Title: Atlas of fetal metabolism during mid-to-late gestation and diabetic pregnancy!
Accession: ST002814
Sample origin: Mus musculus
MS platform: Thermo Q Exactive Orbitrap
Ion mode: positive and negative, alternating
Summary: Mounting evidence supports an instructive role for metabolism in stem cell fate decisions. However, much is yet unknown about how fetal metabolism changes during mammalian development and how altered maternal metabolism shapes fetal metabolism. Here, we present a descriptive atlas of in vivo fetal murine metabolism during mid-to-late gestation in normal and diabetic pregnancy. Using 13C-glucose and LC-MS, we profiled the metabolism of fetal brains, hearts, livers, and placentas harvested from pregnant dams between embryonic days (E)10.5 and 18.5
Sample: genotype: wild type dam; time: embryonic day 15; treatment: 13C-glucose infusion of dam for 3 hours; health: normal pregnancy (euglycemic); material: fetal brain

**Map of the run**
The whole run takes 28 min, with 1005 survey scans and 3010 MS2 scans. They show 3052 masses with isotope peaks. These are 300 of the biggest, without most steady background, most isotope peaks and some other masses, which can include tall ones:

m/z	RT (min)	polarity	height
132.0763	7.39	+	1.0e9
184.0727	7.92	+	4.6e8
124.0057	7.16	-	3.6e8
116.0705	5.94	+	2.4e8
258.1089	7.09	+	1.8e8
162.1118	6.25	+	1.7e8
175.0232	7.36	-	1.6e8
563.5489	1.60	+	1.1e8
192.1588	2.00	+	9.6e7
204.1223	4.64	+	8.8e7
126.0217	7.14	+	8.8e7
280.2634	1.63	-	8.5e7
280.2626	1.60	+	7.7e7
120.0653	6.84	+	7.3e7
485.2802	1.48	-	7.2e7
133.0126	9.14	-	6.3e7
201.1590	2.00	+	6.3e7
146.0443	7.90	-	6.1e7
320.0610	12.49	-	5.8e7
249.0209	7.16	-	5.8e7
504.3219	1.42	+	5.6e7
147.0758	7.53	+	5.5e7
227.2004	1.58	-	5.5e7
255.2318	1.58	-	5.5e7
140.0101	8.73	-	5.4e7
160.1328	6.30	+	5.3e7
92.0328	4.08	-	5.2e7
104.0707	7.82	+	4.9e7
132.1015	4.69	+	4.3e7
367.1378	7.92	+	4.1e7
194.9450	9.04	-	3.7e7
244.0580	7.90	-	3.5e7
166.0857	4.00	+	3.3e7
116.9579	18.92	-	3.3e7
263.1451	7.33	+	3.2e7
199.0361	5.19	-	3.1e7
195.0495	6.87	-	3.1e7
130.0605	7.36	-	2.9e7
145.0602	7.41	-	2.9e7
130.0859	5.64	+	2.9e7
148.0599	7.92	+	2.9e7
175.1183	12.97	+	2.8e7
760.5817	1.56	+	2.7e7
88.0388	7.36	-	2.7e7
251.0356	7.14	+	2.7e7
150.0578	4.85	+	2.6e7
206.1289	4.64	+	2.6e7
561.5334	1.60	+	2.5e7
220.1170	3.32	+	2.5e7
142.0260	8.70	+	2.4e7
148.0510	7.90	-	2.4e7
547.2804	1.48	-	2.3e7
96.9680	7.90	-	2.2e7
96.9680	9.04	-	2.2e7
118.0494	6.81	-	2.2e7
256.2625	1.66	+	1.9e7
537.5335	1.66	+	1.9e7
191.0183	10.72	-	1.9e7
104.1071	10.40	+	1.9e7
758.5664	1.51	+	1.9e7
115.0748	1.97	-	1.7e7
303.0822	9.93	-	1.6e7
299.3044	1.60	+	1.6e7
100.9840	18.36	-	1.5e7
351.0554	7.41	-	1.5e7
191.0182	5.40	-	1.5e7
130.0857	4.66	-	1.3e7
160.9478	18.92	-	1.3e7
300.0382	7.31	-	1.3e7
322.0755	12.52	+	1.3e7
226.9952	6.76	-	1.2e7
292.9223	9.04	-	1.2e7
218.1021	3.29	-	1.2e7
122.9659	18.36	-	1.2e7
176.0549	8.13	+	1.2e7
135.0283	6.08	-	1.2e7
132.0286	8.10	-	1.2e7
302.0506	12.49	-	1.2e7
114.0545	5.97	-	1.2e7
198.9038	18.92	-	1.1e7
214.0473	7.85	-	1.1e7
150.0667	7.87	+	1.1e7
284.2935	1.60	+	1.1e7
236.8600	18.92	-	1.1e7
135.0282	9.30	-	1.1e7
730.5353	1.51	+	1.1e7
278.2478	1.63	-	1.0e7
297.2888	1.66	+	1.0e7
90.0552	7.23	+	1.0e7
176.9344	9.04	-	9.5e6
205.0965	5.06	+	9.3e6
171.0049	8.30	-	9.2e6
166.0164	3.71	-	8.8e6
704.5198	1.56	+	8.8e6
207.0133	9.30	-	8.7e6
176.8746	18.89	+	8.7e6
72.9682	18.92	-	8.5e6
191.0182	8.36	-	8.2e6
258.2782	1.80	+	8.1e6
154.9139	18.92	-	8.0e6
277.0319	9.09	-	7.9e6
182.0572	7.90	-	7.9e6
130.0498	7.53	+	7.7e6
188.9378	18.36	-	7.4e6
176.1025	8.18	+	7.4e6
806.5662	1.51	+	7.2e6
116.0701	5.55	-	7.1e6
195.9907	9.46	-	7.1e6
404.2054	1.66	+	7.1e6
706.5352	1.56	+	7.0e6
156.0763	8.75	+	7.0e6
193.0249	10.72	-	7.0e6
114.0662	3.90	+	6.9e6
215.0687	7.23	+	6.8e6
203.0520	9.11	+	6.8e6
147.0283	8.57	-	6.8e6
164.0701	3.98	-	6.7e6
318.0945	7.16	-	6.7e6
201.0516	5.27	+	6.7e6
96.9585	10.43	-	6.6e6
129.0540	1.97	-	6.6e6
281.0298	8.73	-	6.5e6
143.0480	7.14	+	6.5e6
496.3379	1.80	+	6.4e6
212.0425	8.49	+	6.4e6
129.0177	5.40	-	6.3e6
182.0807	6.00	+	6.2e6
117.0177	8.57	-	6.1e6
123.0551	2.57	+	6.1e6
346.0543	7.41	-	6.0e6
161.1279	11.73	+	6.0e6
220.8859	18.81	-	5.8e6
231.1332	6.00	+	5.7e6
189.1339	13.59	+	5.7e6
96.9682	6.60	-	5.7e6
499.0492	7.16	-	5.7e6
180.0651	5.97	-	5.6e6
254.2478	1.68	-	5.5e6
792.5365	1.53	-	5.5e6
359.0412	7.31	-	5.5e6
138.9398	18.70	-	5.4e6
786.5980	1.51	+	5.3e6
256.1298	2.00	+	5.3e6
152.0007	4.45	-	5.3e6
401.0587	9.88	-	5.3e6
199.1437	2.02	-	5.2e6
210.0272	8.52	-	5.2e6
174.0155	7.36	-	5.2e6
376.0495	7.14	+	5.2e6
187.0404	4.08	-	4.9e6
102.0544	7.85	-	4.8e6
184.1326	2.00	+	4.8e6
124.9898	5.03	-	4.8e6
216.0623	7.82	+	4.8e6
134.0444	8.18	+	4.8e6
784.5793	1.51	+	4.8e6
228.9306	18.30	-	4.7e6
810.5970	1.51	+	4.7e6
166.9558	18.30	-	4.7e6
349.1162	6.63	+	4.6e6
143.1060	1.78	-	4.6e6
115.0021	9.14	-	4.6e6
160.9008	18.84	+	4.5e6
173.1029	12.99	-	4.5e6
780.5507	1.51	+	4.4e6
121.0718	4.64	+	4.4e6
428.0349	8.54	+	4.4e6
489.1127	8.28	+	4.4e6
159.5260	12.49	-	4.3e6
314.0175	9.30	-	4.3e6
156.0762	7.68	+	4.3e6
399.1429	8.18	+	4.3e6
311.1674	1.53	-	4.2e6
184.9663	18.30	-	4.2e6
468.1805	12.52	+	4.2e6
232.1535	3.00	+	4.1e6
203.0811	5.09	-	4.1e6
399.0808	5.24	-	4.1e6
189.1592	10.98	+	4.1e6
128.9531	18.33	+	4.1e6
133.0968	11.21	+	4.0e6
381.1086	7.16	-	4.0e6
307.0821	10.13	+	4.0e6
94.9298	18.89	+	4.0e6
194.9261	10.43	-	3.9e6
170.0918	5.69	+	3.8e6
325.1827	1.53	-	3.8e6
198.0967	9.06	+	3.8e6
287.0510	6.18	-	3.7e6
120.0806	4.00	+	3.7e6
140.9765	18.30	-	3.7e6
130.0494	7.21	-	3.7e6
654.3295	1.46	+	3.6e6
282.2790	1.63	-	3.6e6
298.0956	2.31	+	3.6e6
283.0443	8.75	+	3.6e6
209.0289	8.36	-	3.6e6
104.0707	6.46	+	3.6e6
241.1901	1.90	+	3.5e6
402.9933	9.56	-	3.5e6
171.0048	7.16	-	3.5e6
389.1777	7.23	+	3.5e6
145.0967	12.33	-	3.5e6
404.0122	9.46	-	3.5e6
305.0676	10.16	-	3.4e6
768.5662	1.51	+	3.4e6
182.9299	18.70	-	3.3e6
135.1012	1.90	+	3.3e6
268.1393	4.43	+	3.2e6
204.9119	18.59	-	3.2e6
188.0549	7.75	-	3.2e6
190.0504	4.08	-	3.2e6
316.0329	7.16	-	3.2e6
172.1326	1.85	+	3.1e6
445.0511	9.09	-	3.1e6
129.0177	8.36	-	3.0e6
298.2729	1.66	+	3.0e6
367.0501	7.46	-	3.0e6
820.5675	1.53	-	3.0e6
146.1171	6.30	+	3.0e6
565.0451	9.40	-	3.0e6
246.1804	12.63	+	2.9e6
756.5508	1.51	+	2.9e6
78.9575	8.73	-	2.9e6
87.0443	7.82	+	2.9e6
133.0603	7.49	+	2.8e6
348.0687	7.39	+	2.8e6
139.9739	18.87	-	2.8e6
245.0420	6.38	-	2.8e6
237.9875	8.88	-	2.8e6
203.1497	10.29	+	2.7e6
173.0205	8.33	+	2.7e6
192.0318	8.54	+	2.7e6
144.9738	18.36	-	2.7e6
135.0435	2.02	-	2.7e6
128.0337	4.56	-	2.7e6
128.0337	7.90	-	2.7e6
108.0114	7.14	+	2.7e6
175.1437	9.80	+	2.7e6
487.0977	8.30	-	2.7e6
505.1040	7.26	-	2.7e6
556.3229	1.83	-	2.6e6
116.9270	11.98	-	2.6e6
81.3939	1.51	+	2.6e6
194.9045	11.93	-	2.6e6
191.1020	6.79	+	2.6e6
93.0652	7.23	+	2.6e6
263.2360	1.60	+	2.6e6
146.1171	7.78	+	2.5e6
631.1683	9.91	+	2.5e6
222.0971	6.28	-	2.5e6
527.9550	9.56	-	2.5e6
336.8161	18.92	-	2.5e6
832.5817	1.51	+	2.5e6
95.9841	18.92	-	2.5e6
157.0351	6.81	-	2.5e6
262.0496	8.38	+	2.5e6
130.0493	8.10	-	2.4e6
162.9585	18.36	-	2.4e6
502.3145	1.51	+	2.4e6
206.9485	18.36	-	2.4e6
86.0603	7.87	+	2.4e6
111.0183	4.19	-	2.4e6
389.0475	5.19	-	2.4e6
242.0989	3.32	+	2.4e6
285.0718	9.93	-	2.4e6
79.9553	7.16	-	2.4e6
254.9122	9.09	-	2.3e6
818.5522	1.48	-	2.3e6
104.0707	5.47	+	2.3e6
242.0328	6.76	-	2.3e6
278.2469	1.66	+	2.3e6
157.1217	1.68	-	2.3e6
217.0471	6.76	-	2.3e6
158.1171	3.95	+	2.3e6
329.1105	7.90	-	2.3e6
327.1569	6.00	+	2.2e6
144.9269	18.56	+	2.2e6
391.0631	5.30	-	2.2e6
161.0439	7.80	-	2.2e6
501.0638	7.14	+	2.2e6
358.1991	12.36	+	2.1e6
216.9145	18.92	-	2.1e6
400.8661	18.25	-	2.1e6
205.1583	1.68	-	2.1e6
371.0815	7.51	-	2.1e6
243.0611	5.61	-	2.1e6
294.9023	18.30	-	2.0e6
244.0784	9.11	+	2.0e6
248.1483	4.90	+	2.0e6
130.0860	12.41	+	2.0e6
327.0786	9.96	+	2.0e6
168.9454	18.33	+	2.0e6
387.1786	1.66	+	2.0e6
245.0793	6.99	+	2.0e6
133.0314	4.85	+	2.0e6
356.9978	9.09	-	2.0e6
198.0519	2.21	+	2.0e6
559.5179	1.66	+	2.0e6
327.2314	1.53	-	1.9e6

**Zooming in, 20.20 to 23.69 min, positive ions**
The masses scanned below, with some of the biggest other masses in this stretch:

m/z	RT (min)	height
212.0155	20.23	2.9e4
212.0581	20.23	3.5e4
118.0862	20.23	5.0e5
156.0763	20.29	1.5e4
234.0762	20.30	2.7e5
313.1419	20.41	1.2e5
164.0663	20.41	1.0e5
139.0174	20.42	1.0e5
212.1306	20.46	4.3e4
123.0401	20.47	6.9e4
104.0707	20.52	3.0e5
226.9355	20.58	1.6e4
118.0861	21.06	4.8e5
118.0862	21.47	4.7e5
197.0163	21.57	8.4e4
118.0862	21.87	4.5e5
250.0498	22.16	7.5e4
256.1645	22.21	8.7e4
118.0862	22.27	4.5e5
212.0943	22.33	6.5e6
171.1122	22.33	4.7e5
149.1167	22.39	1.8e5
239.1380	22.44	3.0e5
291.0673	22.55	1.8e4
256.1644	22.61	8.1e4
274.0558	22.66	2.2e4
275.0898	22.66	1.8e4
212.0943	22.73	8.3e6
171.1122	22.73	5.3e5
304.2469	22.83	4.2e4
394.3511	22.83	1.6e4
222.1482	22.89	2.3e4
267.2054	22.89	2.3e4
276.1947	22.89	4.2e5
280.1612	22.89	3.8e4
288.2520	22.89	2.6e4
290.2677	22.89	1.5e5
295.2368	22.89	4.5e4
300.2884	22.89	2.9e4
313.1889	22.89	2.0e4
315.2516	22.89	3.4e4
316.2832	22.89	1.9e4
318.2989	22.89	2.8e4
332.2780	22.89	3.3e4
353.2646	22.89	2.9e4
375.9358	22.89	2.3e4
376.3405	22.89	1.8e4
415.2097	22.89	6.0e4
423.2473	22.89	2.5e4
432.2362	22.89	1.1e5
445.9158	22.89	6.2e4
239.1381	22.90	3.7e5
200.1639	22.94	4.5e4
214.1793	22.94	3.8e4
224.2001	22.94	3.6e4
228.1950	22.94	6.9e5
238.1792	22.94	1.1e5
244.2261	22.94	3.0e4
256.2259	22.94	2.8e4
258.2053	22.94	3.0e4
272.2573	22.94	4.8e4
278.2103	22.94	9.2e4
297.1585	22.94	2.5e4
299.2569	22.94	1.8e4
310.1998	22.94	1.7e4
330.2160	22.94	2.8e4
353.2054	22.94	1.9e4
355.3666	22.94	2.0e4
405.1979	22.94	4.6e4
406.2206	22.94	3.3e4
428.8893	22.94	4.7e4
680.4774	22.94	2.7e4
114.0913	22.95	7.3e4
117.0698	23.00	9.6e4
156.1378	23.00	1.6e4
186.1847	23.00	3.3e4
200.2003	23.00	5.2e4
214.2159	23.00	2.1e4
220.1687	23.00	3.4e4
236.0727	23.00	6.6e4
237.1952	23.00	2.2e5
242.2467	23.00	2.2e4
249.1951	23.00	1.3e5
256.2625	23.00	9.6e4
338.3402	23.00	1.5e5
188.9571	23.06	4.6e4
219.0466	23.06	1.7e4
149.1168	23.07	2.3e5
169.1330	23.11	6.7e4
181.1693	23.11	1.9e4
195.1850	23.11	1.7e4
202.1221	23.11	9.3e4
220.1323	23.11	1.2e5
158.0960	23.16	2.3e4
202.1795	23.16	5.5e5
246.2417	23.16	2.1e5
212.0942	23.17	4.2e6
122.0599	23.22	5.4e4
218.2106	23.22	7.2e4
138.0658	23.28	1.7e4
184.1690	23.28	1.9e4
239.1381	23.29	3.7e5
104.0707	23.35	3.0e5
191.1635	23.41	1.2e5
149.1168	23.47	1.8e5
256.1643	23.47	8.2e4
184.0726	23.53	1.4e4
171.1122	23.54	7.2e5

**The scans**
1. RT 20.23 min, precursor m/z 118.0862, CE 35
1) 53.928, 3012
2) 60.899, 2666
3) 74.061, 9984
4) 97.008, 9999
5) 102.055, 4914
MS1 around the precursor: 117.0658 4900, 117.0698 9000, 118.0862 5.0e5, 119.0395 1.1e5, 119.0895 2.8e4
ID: The ion is C5H12NO2+. A better scan would help confirm this. Some main peaks are unassigned, so the spectrum may be mixed.

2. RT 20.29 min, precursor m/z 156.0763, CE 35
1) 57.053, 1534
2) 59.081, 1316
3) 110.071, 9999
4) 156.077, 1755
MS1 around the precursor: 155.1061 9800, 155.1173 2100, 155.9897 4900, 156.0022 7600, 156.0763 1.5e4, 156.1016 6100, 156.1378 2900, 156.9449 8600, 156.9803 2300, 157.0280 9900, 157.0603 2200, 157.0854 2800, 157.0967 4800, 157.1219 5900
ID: Ion C6H10N3O2+, likely [M+H]+ of C6H9N3O2; structure open. Estimated probability 0.77. The spectrum may be mixed.
Possible structures for C6H9N3O2 [M+H]+ (probability): histidine, NC(Cc1c[nH]cn1)C(=O)O 0.32; Cc1ncc(N)n1CC(=O)O (in silico) 0.05; 3-(1-Pyrazolyl)-alanine, NC(Cn1cccn1)C(=O)O 0.04; none of these 0.59
Assigned peaks: m/z 110.071 C5H8N3+ (CH2O2 lost); m/z 156.077 C6H10N3O2+ precursor

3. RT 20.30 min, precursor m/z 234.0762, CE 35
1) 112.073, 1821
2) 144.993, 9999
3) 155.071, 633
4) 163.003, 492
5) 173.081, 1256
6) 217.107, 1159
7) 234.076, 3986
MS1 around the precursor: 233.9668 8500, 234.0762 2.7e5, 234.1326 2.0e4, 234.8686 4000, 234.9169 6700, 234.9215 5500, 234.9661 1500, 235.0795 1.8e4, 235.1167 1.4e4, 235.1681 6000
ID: Tentatively C[N+](C)(CCO)CCCS(=O)(=O)[O-] (C7H17NO4S, [M+Na]+). Estimated probability 0.59. Class: Organic sulfonic acids and derivatives.
Possible structures for C7H17NO4S [M+Na]+ (probability): C[N+](C)(CCO)CCCS(=O)(=O)[O-] 0.59; none of these 0.41
Assigned peaks: m/z 112.073 C4H11NNaO+; m/z 144.993 C3H6NaO3S+ (C4H11NO lost); m/z 163.003 C3H8NaO4S+ (C4H9N lost); m/z 234.076 C7H17NNaO4S+ precursor

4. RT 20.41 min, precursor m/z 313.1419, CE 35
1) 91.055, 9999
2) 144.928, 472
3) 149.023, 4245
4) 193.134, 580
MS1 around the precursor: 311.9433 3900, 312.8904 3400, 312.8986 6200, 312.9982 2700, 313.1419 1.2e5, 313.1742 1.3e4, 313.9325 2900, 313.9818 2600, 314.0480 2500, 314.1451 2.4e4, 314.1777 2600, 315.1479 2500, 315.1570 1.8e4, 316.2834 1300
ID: Likely Benzyl butyl phthalate, CCCCOC(=O)c1ccccc1C(=O)OCc1ccccc1 or a close isomer (C19H20O4, [M+H]+). Estimated probability 0.86.
Assigned peaks: m/z 91.055 C7H7+; m/z 149.023 C8H5O3+

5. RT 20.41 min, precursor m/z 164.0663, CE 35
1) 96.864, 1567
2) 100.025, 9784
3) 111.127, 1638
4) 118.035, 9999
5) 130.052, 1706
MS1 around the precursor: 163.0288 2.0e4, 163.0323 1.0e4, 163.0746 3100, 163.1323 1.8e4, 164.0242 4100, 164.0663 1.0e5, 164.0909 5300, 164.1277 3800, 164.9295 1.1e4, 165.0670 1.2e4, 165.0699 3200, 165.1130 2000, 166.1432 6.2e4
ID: Probably not a sample metabolite as such: magnesium adduct ion, MgC6H10N3O+. A better scan would help confirm this. Estimated probability 0.85.

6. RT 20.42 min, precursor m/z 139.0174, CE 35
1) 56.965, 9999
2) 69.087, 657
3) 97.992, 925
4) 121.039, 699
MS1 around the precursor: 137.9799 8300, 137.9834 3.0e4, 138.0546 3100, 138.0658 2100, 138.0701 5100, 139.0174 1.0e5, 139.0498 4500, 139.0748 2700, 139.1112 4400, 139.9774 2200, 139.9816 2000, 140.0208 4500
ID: Probably not a sample metabolite as such: calcium adduct ion, CaC4H7N2O+. A better scan would help confirm this. Estimated probability 0.90.

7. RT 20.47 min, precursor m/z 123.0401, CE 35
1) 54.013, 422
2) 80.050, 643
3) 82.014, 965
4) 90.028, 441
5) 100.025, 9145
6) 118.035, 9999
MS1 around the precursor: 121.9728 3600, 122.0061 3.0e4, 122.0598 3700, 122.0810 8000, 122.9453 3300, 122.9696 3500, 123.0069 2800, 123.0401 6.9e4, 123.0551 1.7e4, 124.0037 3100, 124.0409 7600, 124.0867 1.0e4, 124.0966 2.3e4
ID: Probably not a sample metabolite as such: magnesium adduct ion, MgC4H7N2O+. Estimated probability 0.90.

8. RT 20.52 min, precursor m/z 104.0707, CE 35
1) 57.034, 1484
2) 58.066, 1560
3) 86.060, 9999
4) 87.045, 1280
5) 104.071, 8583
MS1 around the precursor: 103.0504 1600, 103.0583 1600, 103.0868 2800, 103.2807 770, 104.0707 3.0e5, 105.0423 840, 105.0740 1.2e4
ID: Tentatively 3-aminoisobutanoic acid, CC(CN)C(=O)O (C4H9NO2, [M+H]+). Estimated probability 0.62.
Possible structures for C4H9NO2 [M+H]+ (probability): 3-aminoisobutanoic acid, CC(CN)C(=O)O 0.62; none of these 0.38
Assigned peaks: m/z 57.034 C3H5O+ (CH5NO lost); m/z 58.066 C3H8N+ (CH2O2 lost); m/z 86.060 C4H8NO+ (H2O lost); m/z 87.045 C4H7O2+ (NH3 lost); m/z 104.071 C4H10NO2+ precursor

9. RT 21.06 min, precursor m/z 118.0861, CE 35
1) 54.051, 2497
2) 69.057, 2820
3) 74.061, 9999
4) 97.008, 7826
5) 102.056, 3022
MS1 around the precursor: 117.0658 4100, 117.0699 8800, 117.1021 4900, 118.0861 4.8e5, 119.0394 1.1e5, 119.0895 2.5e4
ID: Ion formula probably C5H12NO2+. Estimated probability 0.66.
Assigned peaks: m/z 74.061 C3H8NO+ (C2H4O lost); m/z 102.056 C4H8NO2+ (CH4 lost)

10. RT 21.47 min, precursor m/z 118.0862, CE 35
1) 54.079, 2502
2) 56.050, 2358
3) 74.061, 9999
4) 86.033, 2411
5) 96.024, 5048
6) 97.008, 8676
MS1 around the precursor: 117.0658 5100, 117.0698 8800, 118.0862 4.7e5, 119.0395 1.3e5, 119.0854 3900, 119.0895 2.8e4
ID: The ion is C5H12NO2+. A better scan would help confirm this. Some main peaks are unassigned, so the spectrum may be mixed.

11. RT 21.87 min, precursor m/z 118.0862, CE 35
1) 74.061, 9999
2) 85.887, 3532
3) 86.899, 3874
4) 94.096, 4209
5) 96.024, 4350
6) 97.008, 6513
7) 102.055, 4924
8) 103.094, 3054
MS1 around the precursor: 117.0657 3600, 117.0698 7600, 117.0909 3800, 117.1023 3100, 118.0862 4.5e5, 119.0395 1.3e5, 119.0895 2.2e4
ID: Ion formula probably C5H12NO2+. Some main peaks are unassigned, so the spectrum may be mixed.

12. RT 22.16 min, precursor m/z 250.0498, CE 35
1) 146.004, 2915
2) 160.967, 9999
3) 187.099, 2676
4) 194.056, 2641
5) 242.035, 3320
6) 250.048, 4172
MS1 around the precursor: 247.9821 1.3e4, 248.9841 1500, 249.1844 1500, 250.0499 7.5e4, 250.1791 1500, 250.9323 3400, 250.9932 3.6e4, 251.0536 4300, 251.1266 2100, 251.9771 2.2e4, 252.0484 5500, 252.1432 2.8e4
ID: The ion is C7H17KNO4S+. This ion alone may not settle the call. Estimated probability 0.95.
Assigned peaks: m/z 146.004 C3H9KNOS+; m/z 160.967 C3H6KO3S+ (C4H11NO lost); m/z 250.048 C7H17KNO4S+ precursor

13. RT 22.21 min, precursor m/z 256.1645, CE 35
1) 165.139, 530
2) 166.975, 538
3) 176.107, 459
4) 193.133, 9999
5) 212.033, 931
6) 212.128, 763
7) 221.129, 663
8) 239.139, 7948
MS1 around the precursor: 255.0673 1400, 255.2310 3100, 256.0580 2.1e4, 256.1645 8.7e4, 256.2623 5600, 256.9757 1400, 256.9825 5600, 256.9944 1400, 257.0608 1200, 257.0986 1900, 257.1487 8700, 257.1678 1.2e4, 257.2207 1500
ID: Ion C12H22N3O3+, likely [M+NH4]+ of C12H18N2O3; structure open. Estimated probability 0.94.
Assigned peaks: m/z 165.139 C10H17N2+ (C2H5NO3 lost); m/z 176.107 C11H14NO+; m/z 193.133 C11H17N2O+ (CH5NO2 lost); m/z 212.128 C11H18NO3+ (CH4N2 lost); m/z 221.129 C12H17N2O2+ (H2O + NH3 lost); m/z 239.139 C12H19N2O3+ (NH3 lost)

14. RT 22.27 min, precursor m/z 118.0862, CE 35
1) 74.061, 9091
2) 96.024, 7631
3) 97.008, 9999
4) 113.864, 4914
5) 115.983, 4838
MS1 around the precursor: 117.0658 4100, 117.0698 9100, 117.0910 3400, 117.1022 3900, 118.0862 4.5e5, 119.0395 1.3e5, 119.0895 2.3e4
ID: Ion formula probably C5H12NO2+. Some main peaks are unassigned, so the spectrum may be mixed.

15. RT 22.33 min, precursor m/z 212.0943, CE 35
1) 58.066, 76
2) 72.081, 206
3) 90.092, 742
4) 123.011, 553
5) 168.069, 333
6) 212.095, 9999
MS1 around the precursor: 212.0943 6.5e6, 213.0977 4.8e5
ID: The ion is C7H18NO4S+. Estimated probability 1.00. Class: Organic sulfonic acids and derivatives.
Assigned peaks: m/z 58.066 C3H8N+; m/z 72.081 C4H10N+; m/z 90.092 C4H12NO+; m/z 123.011 C3H7O3S+ (C4H11NO lost); m/z 168.069 C5H14NO3S+ (C2H4O lost); m/z 212.095 C7H18NO4S+ precursor

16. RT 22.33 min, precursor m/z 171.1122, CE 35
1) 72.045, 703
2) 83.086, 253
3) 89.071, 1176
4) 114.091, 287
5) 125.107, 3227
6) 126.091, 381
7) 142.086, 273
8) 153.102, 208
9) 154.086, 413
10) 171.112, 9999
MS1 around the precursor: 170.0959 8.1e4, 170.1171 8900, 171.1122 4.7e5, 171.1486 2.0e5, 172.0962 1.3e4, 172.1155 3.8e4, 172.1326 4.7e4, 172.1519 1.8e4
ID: The ion is C8H15N2O2+. Estimated probability 0.99.
Possible structures for C8H14N2O2 [M+H]+ (probability): 1,5-diazecane-2,6-dione, O=C1CCCCNC(=O)CCN1 0.10; none of these 0.90
Assigned peaks: m/z 72.045 C3H6NO+ (C5H9NO lost); m/z 83.086 C6H11+ (C2H4N2O2 lost); m/z 89.071 C3H9N2O+ (C5H6O lost); m/z 114.091 C6H12NO+ (C2H3NO lost); m/z 125.107 C7H13N2+ (CH2O2 lost); m/z 126.091 C7H12NO+ (CH3NO lost); m/z 142.086 C7H12NO2+ (CH3N lost); m/z 153.102 C8H13N2O+ (H2O lost); m/z 154.086 C8H12NO2+ (NH3 lost); m/z 171.112 C8H15N2O2+ precursor

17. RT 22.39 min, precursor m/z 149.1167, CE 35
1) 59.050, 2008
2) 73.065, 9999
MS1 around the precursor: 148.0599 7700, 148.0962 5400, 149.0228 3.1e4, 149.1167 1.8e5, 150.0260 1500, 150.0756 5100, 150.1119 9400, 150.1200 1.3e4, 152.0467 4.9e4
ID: The ion is C7H17O3+. Estimated probability 0.99.
Assigned peaks: m/z 59.050 C3H7O+ (C4H10O2 lost); m/z 73.065 C4H9O+ (C3H8O2 lost)

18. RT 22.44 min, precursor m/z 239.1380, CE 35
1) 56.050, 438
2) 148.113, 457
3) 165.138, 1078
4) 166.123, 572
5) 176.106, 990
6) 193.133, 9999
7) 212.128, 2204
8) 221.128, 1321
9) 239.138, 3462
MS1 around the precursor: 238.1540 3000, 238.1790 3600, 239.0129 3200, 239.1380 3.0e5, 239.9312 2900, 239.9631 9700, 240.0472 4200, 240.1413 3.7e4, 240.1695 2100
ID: The ion is C12H19N2O3+. Estimated probability 0.98. Class: Carboxylic acids and derivatives.
Possible structures for C12H18N2O3 [M+H]+ (probability): O=C(O)C1C2CNCC(C2)C2CCCC(=O)N21 0.04; 2-amino-6-(2-formyl-5-methylpyrrol-1-yl)hexanoic acid, Cc1ccc(C=O)n1CCCCC(N)C(=O)O (in silico) 0.04; O=C(O)C1CC2(CN1)CC1(CCCC1)NC2=O 0.03; none of these 0.89
Assigned peaks: m/z 56.050 C3H6N+; m/z 148.113 C10H14N+ (C2H5NO3 lost); m/z 165.138 C10H17N2+ (C2H2O3 lost); m/z 166.123 C10H16NO+ (C2H3NO2 lost); m/z 176.106 C11H14NO+ (CH5NO2 lost); m/z 193.133 C11H17N2O+ (CH2O2 lost); m/z 212.128 C11H18NO3+ (HCN lost); m/z 221.128 C12H17N2O2+ (H2O lost); m/z 239.138 C12H19N2O3+ precursor

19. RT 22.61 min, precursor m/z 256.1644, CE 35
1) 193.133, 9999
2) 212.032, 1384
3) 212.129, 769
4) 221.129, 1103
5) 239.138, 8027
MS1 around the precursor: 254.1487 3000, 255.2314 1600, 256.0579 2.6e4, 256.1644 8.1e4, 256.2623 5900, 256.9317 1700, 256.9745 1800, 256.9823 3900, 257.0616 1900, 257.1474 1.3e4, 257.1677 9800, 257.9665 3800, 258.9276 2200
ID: Ion C12H22N3O3+, likely [M+NH4]+ of C12H18N2O3; structure open. Estimated probability 0.94.
Assigned peaks: m/z 193.133 C11H17N2O+ (CH5NO2 lost); m/z 212.129 C11H18NO3+ (CH4N2 lost); m/z 221.129 C12H17N2O2+ (H2O + NH3 lost); m/z 239.138 C12H19N2O3+ (NH3 lost)

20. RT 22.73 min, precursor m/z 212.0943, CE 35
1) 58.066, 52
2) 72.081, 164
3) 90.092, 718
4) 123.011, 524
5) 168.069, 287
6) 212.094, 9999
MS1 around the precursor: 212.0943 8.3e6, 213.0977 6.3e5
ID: The ion is C7H18NO4S+. Estimated probability 1.00. Class: Organic sulfonic acids and derivatives.
Assigned peaks: m/z 58.066 C3H8N+; m/z 72.081 C4H10N+; m/z 90.092 C4H12NO+; m/z 123.011 C3H7O3S+ (C4H11NO lost); m/z 168.069 C5H14NO3S+ (C2H4O lost); m/z 212.094 C7H18NO4S+ precursor

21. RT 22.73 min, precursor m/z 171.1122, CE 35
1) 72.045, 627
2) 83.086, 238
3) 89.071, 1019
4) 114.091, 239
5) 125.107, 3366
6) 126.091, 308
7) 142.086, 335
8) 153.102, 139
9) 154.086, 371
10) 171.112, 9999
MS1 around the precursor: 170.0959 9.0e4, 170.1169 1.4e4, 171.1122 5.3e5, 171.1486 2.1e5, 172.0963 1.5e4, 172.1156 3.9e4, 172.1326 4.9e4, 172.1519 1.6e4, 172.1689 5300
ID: The ion is C8H15N2O2+. Estimated probability 0.99.
Possible structures for C8H14N2O2 [M+H]+ (probability): 1,5-diazecane-2,6-dione, O=C1CCCCNC(=O)CCN1 0.10; none of these 0.90
Assigned peaks: m/z 72.045 C3H6NO+ (C5H9NO lost); m/z 83.086 C6H11+ (C2H4N2O2 lost); m/z 89.071 C3H9N2O+ (C5H6O lost); m/z 114.091 C6H12NO+ (C2H3NO lost); m/z 125.107 C7H13N2+ (CH2O2 lost); m/z 126.091 C7H12NO+ (CH3NO lost); m/z 142.086 C7H12NO2+ (CH3N lost); m/z 153.102 C8H13N2O+ (H2O lost); m/z 154.086 C8H12NO2+ (NH3 lost); m/z 171.112 C8H15N2O2+ precursor

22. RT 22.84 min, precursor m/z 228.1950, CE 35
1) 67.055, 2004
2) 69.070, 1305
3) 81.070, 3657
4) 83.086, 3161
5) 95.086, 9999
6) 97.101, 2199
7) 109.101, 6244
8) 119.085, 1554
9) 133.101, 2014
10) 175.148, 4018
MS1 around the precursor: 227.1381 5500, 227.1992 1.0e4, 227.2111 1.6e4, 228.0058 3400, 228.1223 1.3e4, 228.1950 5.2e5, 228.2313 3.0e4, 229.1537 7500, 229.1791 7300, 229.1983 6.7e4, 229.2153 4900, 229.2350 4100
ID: The ion is C13H26NO2+. Estimated probability 1.00.
Assigned peaks: m/z 67.055 C5H7+; m/z 69.070 C5H9+; m/z 81.070 C6H9+; m/z 83.086 C6H11+; m/z 95.086 C7H11+; m/z 97.101 C7H13+; m/z 109.101 C8H13+; m/z 119.085 C9H11+; m/z 133.101 C10H13+; m/z 175.148 C13H19+ (2 H2O + NH3 lost)

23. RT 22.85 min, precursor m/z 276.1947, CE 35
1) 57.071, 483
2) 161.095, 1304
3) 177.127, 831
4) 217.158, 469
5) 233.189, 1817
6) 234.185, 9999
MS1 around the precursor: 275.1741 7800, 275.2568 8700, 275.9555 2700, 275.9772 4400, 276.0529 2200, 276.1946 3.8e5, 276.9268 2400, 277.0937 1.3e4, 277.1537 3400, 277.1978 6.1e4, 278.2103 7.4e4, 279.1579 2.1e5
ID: The ion is C17H26NO2+. Estimated probability 0.99.
Assigned peaks: m/z 57.071 C4H9+; m/z 161.095 C11H13O+; m/z 177.127 C12H17O+ (C5H9NO lost); m/z 217.158 C15H21O+ (C2H5NO lost); m/z 233.189 C16H25O+ (HNCO lost); m/z 234.185 C15H24NO+ (C2H2O lost)

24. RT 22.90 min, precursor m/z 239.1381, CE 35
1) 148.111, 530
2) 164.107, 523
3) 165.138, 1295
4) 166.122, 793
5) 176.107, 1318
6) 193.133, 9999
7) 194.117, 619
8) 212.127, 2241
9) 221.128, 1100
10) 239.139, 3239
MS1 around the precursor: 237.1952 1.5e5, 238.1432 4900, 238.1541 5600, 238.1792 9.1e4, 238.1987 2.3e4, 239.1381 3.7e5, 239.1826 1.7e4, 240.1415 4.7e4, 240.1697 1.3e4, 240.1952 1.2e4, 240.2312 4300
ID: The ion is C12H19N2O3+. Estimated probability 0.98. Class: Carboxylic acids and derivatives.
Possible structures for C12H18N2O3 [M+H]+ (probability): O=C(O)C1C2CNCC(C2)C2CCCC(=O)N21 0.04; 2-amino-6-(2-formyl-5-methylpyrrol-1-yl)hexanoic acid, Cc1ccc(C=O)n1CCCCC(N)C(=O)O (in silico) 0.04; O=C(O)C1CC2(CN1)CC1(CCCC1)NC2=O 0.03; none of these 0.89
Assigned peaks: m/z 148.111 C10H14N+ (C2H5NO3 lost); m/z 164.107 C10H14NO+ (C2H5NO2 lost); m/z 165.138 C10H17N2+ (C2H2O3 lost); m/z 166.122 C10H16NO+ (C2H3NO2 lost); m/z 176.107 C11H14NO+ (CH5NO2 lost); m/z 193.133 C11H17N2O+ (CH2O2 lost); m/z 194.117 C11H16NO2+ (CH3NO lost); m/z 212.127 C11H18NO3+ (HCN lost); m/z 221.128 C12H17N2O2+ (H2O lost); m/z 239.139 C12H19N2O3+ precursor

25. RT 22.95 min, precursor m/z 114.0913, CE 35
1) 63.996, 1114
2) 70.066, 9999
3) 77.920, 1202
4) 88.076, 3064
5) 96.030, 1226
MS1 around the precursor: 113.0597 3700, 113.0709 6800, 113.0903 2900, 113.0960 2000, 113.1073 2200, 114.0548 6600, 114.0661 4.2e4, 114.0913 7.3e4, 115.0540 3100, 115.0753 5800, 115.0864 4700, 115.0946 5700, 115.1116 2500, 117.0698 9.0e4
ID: The ion is C6H12NO+. Estimated probability 0.92.
Possible structures for C6H11NO [M+H]+ (probability): 2,4,5-trimethyl-2,5-dihydro-1,3-oxazole, CC1=NC(C)OC1C 0.26; none of these 0.74
Assigned peaks: m/z 70.066 C4H8N+ (C2H4O lost); m/z 88.076 C4H10NO+ (C2H2 lost)

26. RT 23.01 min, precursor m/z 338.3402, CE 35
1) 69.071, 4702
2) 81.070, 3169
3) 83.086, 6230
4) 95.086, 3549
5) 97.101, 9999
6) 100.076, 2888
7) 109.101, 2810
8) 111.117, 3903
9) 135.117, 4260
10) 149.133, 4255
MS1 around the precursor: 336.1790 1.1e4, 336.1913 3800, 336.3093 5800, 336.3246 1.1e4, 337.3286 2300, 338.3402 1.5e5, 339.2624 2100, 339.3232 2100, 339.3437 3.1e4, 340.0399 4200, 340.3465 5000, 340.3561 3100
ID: C22H43NO, [M+H]+: FA 22:1 amide or an isomer (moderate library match). (fatty acid amide).
Assigned peaks: m/z 69.071 C5H9+; m/z 81.070 C6H9+; m/z 83.086 C6H11+; m/z 95.086 C7H11+; m/z 97.101 C7H13+; m/z 100.076 C5H10NO+; m/z 109.101 C8H13+; m/z 111.117 C8H15+; m/z 135.117 C10H15+; m/z 149.133 C11H17+

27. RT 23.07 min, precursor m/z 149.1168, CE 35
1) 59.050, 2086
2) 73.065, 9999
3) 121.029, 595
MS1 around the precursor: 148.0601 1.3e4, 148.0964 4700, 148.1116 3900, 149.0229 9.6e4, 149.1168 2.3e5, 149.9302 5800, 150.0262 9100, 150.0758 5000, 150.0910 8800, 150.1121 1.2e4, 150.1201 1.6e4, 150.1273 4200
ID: Ion C7H17O3+, likely [M+H]+ of C7H16O3; structure open. Estimated probability 0.98. Class: Organooxygen compounds.
Possible structures for C7H16O3 [M+H]+ (probability): 1-(1-methoxypropan-2-yloxy)propan-2-ol, COCC(C)OCC(C)O 0.21; 2-(2-methoxypropoxy)propan-1-ol, COC(C)COC(C)CO 0.03; none of these 0.76
Assigned peaks: m/z 59.050 C3H7O+ (C4H10O2 lost); m/z 73.065 C4H9O+ (C3H8O2 lost)

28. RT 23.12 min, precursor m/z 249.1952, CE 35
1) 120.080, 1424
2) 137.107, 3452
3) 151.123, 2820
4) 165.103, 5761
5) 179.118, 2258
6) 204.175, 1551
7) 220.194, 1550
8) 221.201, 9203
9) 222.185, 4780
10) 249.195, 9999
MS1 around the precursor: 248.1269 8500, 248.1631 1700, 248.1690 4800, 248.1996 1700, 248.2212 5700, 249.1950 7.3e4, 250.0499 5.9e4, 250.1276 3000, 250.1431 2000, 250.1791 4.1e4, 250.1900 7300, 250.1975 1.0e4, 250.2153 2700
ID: The ion is C15H25N2O+. Estimated probability 0.92.
Assigned peaks: m/z 120.080 C8H10N+; m/z 137.107 C8H13N2+; m/z 151.123 C9H15N2+ (C6H10O lost); m/z 165.103 C9H13N2O+ (C6H12 lost); m/z 179.118 C10H15N2O+ (C5H10 lost); m/z 204.175 C14H22N+ (CH3NO lost); m/z 221.201 C14H25N2+ (CO lost); m/z 222.185 C14H24NO+ (HCN lost); m/z 249.195 C15H25N2O+ precursor

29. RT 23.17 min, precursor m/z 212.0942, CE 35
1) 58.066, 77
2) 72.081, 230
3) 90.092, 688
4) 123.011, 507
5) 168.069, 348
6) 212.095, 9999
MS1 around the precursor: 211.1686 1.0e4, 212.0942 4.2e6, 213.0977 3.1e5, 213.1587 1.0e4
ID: The ion is C7H18NO4S+. Estimated probability 1.00. Class: Organic sulfonic acids and derivatives.
Assigned peaks: m/z 58.066 C3H8N+; m/z 72.081 C4H10N+; m/z 90.092 C4H12NO+; m/z 123.011 C3H7O3S+ (C4H11NO lost); m/z 168.069 C5H14NO3S+ (C2H4O lost); m/z 212.095 C7H18NO4S+ precursor

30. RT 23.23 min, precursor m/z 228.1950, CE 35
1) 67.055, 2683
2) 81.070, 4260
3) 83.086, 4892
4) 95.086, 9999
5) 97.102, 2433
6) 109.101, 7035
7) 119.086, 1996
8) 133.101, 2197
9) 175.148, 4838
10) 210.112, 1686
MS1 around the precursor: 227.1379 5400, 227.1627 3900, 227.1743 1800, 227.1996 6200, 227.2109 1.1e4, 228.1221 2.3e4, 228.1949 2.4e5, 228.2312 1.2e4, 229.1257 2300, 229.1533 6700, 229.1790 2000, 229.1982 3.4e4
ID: The ion is C13H26NO2+. Estimated probability 1.00. Class: Fatty Acyls.
Assigned peaks: m/z 67.055 C5H7+; m/z 81.070 C6H9+; m/z 83.086 C6H11+; m/z 95.086 C7H11+; m/z 97.102 C7H13+; m/z 109.101 C8H13+; m/z 119.086 C9H11+; m/z 133.101 C10H13+; m/z 175.148 C13H19+ (2 H2O + NH3 lost)

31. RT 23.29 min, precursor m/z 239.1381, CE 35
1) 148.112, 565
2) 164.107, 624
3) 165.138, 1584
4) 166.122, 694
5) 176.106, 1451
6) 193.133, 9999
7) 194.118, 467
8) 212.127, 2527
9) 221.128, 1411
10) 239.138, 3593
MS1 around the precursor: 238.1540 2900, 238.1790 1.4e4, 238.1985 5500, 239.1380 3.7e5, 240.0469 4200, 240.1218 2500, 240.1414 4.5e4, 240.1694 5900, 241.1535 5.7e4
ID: The ion is C12H19N2O3+. Estimated probability 0.98. Class: Carboxylic acids and derivatives.
Possible structures for C12H18N2O3 [M+H]+ (probability): O=C(O)C1C2CNCC(C2)C2CCCC(=O)N21 0.04; 2-amino-6-(2-formyl-5-methylpyrrol-1-yl)hexanoic acid, Cc1ccc(C=O)n1CCCCC(N)C(=O)O (in silico) 0.04; O=C(O)C1CC2(CN1)CC1(CCCC1)NC2=O 0.03; none of these 0.89
Assigned peaks: m/z 148.112 C10H14N+ (C2H5NO3 lost); m/z 164.107 C10H14NO+ (C2H5NO2 lost); m/z 165.138 C10H17N2+ (C2H2O3 lost); m/z 166.122 C10H16NO+ (C2H3NO2 lost); m/z 176.106 C11H14NO+ (CH5NO2 lost); m/z 193.133 C11H17N2O+ (CH2O2 lost); m/z 194.118 C11H16NO2+ (CH3NO lost); m/z 212.127 C11H18NO3+ (HCN lost); m/z 221.128 C12H17N2O2+ (H2O lost); m/z 239.138 C12H19N2O3+ precursor

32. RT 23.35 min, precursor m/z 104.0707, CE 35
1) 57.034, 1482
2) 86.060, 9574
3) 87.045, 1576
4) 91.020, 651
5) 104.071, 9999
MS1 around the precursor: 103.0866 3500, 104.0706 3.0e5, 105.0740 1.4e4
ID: The ion is C4H10NO2+. Estimated probability 0.95.
Possible structures for C4H9NO2 [M+H]+ (probability): HBA, CC(O)CC(N)=O 0.06; amino(oxetan-3-yl)methanol, NC(O)C1COC1 0.04; 3-amino-2-hydroxybutanal, CC(N)C(O)C=O 0.04; none of these 0.86
Assigned peaks: m/z 57.034 C3H5O+ (CH5NO lost); m/z 86.060 C4H8NO+ (H2O lost); m/z 87.045 C4H7O2+ (NH3 lost); m/z 104.071 C4H10NO2+ precursor

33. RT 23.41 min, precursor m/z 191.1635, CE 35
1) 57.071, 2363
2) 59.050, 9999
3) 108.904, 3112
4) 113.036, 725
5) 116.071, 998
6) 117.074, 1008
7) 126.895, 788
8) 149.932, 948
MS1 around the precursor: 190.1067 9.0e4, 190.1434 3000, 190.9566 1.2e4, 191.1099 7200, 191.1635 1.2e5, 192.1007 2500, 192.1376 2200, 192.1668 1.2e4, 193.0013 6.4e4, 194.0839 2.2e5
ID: Ion C10H23O3+, likely [M+H]+ of C10H22O3; structure open. Estimated probability 0.98. Class: Organooxygen compounds.
Possible structures for C10H22O3 [M+H]+ (probability): 1-(1-butoxypropan-2-yloxy)propan-2-ol, CCCCOCC(C)OCC(C)O 0.19; 2-(2-butoxypropoxy)propan-1-ol, CCCCOC(C)COC(C)CO 0.03; none of these 0.78
Assigned peaks: m/z 57.071 C4H9+; m/z 59.050 C3H7O+

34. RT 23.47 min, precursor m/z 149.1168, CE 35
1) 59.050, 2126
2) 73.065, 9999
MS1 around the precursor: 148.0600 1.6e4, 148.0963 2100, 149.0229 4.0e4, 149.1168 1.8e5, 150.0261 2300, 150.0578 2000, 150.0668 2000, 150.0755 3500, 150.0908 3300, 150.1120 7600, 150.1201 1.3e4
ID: Ion C7H17O3+, likely [M+H]+ of C7H16O3; structure open. Estimated probability 0.98. Class: Organooxygen compounds.
Possible structures for C7H16O3 [M+H]+ (probability): 1-(1-methoxypropan-2-yloxy)propan-2-ol, COCC(C)OCC(C)O 0.21; 2-(2-methoxypropoxy)propan-1-ol, COC(C)COC(C)CO 0.03; none of these 0.76
Assigned peaks: m/z 59.050 C3H7O+ (C4H10O2 lost); m/z 73.065 C4H9O+ (C3H8O2 lost)

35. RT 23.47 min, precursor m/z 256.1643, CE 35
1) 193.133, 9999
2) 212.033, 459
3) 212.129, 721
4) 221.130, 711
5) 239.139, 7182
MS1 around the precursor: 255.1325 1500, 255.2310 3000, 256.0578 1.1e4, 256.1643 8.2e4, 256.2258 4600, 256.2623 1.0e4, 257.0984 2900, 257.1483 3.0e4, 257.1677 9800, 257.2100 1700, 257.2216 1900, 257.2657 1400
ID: Ion C12H22N3O3+, likely [M+NH4]+ of C12H18N2O3; structure open. Estimated probability 0.94.
Assigned peaks: m/z 193.133 C11H17N2O+ (CH5NO2 lost); m/z 212.129 C11H18NO3+ (CH4N2 lost); m/z 239.139 C12H19N2O3+ (NH3 lost)

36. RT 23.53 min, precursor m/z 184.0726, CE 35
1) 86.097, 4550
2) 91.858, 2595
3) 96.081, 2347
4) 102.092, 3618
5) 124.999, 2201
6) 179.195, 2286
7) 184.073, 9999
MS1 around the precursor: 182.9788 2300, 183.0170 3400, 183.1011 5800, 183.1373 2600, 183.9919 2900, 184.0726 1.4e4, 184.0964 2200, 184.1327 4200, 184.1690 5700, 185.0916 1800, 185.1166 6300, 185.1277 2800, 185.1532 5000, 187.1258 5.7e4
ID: The ion is C5H15NO4P+. Estimated probability 0.96.
Assigned peaks: m/z 86.097 C5H12N+ (H3PO4 lost); m/z 102.092 C5H12NO+ (H3O3P lost); m/z 124.999 C2H6O4P+ (C3H9N lost); m/z 184.073 C5H15NO4P+ precursor

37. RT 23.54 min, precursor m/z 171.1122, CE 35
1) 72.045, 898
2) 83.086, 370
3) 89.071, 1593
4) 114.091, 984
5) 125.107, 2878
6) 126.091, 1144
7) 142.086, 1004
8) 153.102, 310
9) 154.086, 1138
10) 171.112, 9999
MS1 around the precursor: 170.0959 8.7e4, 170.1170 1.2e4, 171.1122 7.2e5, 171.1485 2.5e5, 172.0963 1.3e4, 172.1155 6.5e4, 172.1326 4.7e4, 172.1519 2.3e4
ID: The ion is C8H15N2O2+. Estimated probability 0.99.
Possible structures for C8H14N2O2 [M+H]+ (probability): 1,5-diazecane-2,6-dione, O=C1CCCCNC(=O)CCN1 0.10; none of these 0.90
Assigned peaks: m/z 72.045 C3H6NO+ (C5H9NO lost); m/z 83.086 C6H11+ (C2H4N2O2 lost); m/z 89.071 C3H9N2O+ (C5H6O lost); m/z 114.091 C6H12NO+ (C2H3NO lost); m/z 125.107 C7H13N2+ (CH2O2 lost); m/z 126.091 C7H12NO+ (CH3NO lost); m/z 142.086 C7H12NO2+ (CH3N lost); m/z 153.102 C8H13N2O+ (H2O lost); m/z 154.086 C8H12NO2+ (NH3 lost); m/z 171.112 C8H15N2O2+ precursor

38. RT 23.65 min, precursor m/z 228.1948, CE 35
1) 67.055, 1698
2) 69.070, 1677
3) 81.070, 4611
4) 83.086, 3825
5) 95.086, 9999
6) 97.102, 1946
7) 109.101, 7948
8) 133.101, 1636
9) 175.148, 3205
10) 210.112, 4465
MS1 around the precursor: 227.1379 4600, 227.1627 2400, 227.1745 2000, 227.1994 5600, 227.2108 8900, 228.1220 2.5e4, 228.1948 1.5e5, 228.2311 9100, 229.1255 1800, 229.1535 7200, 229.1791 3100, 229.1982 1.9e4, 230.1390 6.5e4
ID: The ion is C13H26NO2+. Estimated probability 1.00.
Assigned peaks: m/z 67.055 C5H7+; m/z 69.070 C5H9+; m/z 81.070 C6H9+; m/z 83.086 C6H11+; m/z 95.086 C7H11+; m/z 97.102 C7H13+; m/z 109.101 C8H13+; m/z 133.101 C10H13+; m/z 175.148 C13H19+ (2 H2O + NH3 lost)

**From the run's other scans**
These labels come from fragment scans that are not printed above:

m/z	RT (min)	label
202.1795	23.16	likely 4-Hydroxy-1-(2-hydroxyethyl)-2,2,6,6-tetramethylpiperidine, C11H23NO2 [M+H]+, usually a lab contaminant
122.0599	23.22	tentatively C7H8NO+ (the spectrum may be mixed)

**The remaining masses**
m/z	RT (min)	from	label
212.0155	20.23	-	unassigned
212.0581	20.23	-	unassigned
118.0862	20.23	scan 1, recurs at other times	probably C5H12NO2+ (the spectrum may be mixed) (perhaps background, or a peak's tail)
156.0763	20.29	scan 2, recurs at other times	probably C6H9N3O2 [M+H]+ (the spectrum may be mixed) (perhaps background, or a peak's tail)
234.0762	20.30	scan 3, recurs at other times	tentatively C[N+](C)(CCO)CCCS(=O)(=O)[O-], C7H17NO4S [M+Na]+, usually a lab contaminant (perhaps background, or a peak's tail)
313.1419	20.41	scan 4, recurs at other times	likely Benzyl butyl phthalate or an isomer, C19H20O4 [M+H]+, usually a lab contaminant (perhaps background, or a peak's tail)
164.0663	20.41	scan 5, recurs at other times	probably a magnesium adduct ion (perhaps background, or a peak's tail)
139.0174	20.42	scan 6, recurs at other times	probably a calcium adduct ion (perhaps background, or a peak's tail)
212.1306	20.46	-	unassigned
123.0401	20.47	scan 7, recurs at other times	probably a magnesium adduct ion (perhaps background, or a peak's tail)
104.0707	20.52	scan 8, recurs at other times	tentatively 3-aminoisobutanoic acid, C4H9NO2 [M+H]+ (perhaps background, or a peak's tail)
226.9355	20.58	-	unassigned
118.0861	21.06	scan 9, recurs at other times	tentatively C5H12NO2+ (perhaps background, or a peak's tail)
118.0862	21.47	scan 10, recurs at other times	probably C5H12NO2+ (the spectrum may be mixed) (perhaps background, or a peak's tail)
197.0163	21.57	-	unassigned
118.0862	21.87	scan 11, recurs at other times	tentatively C5H12NO2+ (the spectrum may be mixed) (perhaps background, or a peak's tail)
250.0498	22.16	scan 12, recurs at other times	probably C7H17KNO4S+ (perhaps background, or a peak's tail)
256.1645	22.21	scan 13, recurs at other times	probably C12H18N2O3 [M+NH4]+ (perhaps background, or a peak's tail)
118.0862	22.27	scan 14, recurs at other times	tentatively C5H12NO2+ (the spectrum may be mixed) (perhaps background, or a peak's tail)
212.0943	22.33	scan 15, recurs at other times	C7H18NO4S+ (perhaps background, or a peak's tail)
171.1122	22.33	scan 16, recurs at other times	C8H15N2O2+ (perhaps background, or a peak's tail)
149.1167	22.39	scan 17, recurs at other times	C7H17O3+ (perhaps background, or a peak's tail)
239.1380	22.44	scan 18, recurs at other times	C12H19N2O3+ (perhaps background, or a peak's tail)
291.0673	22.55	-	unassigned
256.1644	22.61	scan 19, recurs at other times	probably C12H18N2O3 [M+NH4]+ (perhaps background, or a peak's tail)
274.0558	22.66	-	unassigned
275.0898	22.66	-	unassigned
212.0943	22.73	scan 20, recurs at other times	C7H18NO4S+ (perhaps background, or a peak's tail)
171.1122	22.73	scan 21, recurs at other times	C8H15N2O2+ (perhaps background, or a peak's tail)
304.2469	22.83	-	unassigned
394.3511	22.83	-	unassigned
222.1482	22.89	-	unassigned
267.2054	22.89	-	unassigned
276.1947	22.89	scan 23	C17H26NO2+
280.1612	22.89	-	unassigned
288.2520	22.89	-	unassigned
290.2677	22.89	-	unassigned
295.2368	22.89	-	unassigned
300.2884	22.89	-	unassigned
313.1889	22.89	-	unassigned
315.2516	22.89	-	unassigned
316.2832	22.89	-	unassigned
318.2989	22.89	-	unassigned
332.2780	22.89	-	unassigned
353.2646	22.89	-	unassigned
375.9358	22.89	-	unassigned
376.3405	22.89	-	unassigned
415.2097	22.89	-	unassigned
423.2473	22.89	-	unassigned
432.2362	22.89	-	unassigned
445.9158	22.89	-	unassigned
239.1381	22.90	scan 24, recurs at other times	C12H19N2O3+ (perhaps background, or a peak's tail)
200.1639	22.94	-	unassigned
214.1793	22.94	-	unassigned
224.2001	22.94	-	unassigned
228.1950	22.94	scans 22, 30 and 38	C13H26NO2+
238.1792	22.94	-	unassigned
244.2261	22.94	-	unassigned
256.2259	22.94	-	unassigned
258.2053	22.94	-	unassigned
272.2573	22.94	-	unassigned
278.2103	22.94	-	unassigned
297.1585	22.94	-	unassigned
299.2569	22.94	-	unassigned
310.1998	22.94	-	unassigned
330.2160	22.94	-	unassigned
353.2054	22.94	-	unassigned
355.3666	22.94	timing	probably [M+NH4]+ of the molecule that gives 338.3402 (tentatively FA 22:1 amide or an isomer), usually a lab contaminant
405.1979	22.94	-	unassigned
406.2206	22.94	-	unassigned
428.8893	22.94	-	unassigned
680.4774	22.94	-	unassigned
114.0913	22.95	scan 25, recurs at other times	C6H12NO+ (perhaps background, or a peak's tail)
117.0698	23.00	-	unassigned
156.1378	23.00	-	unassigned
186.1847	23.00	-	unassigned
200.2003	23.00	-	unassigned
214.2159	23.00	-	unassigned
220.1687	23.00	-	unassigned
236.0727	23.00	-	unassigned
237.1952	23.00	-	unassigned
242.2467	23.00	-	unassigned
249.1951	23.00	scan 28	C15H25N2O+
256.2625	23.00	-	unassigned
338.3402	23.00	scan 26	tentatively FA 22:1 amide or an isomer, C22H43NO [M+H]+, usually a lab contaminant
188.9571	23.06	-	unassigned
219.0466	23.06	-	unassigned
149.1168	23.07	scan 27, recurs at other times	probably C7H16O3 [M+H]+ (perhaps background, or a peak's tail)
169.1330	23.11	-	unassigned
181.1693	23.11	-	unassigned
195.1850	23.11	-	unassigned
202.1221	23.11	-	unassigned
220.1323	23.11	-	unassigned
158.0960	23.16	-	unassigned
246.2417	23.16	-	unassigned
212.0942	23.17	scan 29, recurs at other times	C7H18NO4S+ (perhaps background, or a peak's tail)
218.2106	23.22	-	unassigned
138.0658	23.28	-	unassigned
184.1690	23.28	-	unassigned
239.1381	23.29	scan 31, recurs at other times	C12H19N2O3+ (perhaps background, or a peak's tail)
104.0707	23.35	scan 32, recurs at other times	C4H10NO2+ (perhaps background, or a peak's tail)
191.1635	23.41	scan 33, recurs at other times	probably C10H22O3 [M+H]+ (perhaps background, or a peak's tail)
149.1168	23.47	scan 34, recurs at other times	probably C7H16O3 [M+H]+ (perhaps background, or a peak's tail)
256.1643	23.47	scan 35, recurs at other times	probably C12H18N2O3 [M+NH4]+ (perhaps background, or a peak's tail)
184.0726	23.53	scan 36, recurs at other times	C5H15NO4P+ (perhaps background, or a peak's tail)
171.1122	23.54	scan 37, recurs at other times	C8H15N2O2+ (perhaps background, or a peak's tail)

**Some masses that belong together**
- At 23.00 min, 2 masses probably come from one molecule, tentatively FA 22:1 amide or an isomer (C22H43NO), usually a lab contaminant: 338.3402 [M+H]+ and 355.3666 [M+NH4]+.